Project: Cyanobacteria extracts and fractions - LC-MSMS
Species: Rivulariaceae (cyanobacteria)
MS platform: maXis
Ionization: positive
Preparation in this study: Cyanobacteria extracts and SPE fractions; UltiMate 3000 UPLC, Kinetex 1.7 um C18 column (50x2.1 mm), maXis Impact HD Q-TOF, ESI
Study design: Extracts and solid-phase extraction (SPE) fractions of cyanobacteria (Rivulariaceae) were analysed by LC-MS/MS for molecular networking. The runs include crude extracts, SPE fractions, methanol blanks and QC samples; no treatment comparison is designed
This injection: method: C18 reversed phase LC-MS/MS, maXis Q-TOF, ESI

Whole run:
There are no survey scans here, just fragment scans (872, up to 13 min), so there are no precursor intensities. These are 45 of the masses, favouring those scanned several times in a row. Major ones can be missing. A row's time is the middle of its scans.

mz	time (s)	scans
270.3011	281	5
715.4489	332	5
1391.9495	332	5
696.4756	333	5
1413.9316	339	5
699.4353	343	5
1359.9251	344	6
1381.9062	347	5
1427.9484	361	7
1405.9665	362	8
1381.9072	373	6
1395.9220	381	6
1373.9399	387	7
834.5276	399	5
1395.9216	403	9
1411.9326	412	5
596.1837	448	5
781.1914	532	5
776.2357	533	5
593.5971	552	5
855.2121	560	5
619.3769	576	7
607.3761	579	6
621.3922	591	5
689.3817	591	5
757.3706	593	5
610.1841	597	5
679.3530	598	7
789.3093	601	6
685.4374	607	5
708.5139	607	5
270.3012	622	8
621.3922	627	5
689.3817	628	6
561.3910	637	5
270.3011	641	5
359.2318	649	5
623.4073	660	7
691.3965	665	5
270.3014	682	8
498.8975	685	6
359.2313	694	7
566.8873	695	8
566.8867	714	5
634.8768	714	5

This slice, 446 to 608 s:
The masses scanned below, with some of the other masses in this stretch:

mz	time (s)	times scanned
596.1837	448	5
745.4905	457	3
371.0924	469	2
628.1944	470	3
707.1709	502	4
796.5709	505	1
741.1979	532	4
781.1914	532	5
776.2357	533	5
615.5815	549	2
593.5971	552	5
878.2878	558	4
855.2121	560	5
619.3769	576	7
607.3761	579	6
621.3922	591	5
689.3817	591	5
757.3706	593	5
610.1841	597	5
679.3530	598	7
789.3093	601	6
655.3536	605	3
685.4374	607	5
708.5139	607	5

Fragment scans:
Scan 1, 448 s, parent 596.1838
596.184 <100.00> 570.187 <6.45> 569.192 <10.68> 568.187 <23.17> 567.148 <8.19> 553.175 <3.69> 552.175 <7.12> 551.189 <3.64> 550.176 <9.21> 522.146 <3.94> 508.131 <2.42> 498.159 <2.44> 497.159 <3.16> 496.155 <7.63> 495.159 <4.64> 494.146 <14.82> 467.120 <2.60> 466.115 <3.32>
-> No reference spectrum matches. No confident formula. Precursor loses CO to 568.187, HNCO to 553.175, CH2O2 to 550.176.

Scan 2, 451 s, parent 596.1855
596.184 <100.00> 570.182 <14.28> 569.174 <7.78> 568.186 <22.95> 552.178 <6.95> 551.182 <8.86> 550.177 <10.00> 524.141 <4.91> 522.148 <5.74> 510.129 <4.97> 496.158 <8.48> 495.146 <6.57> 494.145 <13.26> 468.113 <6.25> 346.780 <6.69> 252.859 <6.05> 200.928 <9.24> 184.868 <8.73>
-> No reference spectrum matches. No confident formula. Precursor loses CO to 568.186, CH2O2 to 550.177.

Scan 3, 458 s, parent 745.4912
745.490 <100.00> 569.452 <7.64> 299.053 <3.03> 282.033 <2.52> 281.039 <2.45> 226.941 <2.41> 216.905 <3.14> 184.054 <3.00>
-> Best ion formula, uncertain: C41H70NaO10+. Estimated probability 0.50.
Candidates for C41H70O10 [M+Na]+, with the chance of each: 35-O-alpha-altruronopyranosylbacteriohopanetetrol, CC(CCC(O)C(O)C(O)COC1OC(C(=O)O)C(O)C(O)C1O)C1CCC2(C)C1CCC1(C)C2CCC2C3(C)CCCC(C)(C)C3CCC21C 0.16 | something else 0.84
Peak formulas, by exact mass: m/z 569.452 C35H62NaO4+ | m/z 745.490 C41H70NaO10+ precursor

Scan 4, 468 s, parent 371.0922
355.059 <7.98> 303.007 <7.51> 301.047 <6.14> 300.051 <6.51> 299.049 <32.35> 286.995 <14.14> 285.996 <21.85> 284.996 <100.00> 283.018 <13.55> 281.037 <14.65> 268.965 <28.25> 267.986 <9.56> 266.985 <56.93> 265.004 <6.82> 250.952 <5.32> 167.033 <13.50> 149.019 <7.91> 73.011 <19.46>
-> Probably not a sample metabolite as such: iron adduct ion, FeC14H23N2O6+. A better scan would help confirm this. Estimated probability 0.71.

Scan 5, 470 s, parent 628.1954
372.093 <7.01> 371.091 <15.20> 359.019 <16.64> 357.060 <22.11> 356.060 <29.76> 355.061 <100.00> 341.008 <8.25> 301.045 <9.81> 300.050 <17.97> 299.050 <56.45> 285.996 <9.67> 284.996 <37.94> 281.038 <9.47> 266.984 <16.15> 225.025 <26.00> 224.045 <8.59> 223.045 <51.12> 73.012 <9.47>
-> Best ion formula, uncertain: C27H34NO16+. Another ion of the same compound would help confirm this. Estimated probability 0.51.
Peak formulas, by exact mass: m/z 223.045 C7H11O8+ | m/z 225.025 C6H9O9+ | m/z 356.060 C14H14NO10+ | m/z 357.060 C18H13O8+

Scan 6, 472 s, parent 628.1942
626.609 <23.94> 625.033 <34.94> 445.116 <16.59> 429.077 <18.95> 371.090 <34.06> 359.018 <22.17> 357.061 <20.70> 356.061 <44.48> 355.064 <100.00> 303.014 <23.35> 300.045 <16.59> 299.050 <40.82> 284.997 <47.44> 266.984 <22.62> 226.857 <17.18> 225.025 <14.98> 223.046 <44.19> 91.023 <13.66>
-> Best ion formula, uncertain: C27H34NO16+. Another ion of the same compound would help confirm this. Estimated probability 0.52.
Peak formulas, by exact mass: m/z 223.046 C7H11O8+ | m/z 225.025 C6H9O9+ | m/z 355.064 C15H15O10+ | m/z 356.061 C14H14NO10+ | m/z 357.061 C18H13O8+

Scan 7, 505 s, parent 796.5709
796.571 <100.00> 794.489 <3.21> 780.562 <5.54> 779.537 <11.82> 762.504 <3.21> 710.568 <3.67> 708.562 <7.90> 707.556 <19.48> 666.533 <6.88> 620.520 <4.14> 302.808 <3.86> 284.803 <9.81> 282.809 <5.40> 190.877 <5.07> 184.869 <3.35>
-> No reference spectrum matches. No confident formula. Precursor loses NH3 to 779.537, C3H2O3 to 710.568.

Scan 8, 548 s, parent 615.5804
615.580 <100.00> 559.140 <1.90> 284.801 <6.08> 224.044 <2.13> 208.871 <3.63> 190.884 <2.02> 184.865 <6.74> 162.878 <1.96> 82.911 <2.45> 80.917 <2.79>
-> Likely inorganic or metal-containing ion. A better scan would help confirm this. Estimated probability 0.78.

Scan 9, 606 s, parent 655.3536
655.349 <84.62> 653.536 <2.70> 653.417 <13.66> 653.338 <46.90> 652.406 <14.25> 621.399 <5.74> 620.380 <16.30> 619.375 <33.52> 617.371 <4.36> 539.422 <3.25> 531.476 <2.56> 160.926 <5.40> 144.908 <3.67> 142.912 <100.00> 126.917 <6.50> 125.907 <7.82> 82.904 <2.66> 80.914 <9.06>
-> Best ion formula, uncertain: C34H58Cl2NaO6+.

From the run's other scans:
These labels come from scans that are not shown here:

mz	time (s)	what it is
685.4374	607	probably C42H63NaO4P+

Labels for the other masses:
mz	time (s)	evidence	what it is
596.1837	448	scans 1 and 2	unknown
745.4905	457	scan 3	tentatively C41H70NaO10+
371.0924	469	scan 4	probably an iron adduct ion
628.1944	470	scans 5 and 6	tentatively C27H34NO16+
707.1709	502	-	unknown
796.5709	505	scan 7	unknown
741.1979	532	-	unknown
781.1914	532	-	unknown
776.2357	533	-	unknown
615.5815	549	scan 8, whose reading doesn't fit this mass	unknown
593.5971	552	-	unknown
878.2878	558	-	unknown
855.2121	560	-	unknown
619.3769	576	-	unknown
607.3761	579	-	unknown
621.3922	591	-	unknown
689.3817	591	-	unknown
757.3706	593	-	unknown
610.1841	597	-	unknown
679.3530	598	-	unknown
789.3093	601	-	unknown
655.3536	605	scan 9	tentatively C34H58Cl2NaO6+
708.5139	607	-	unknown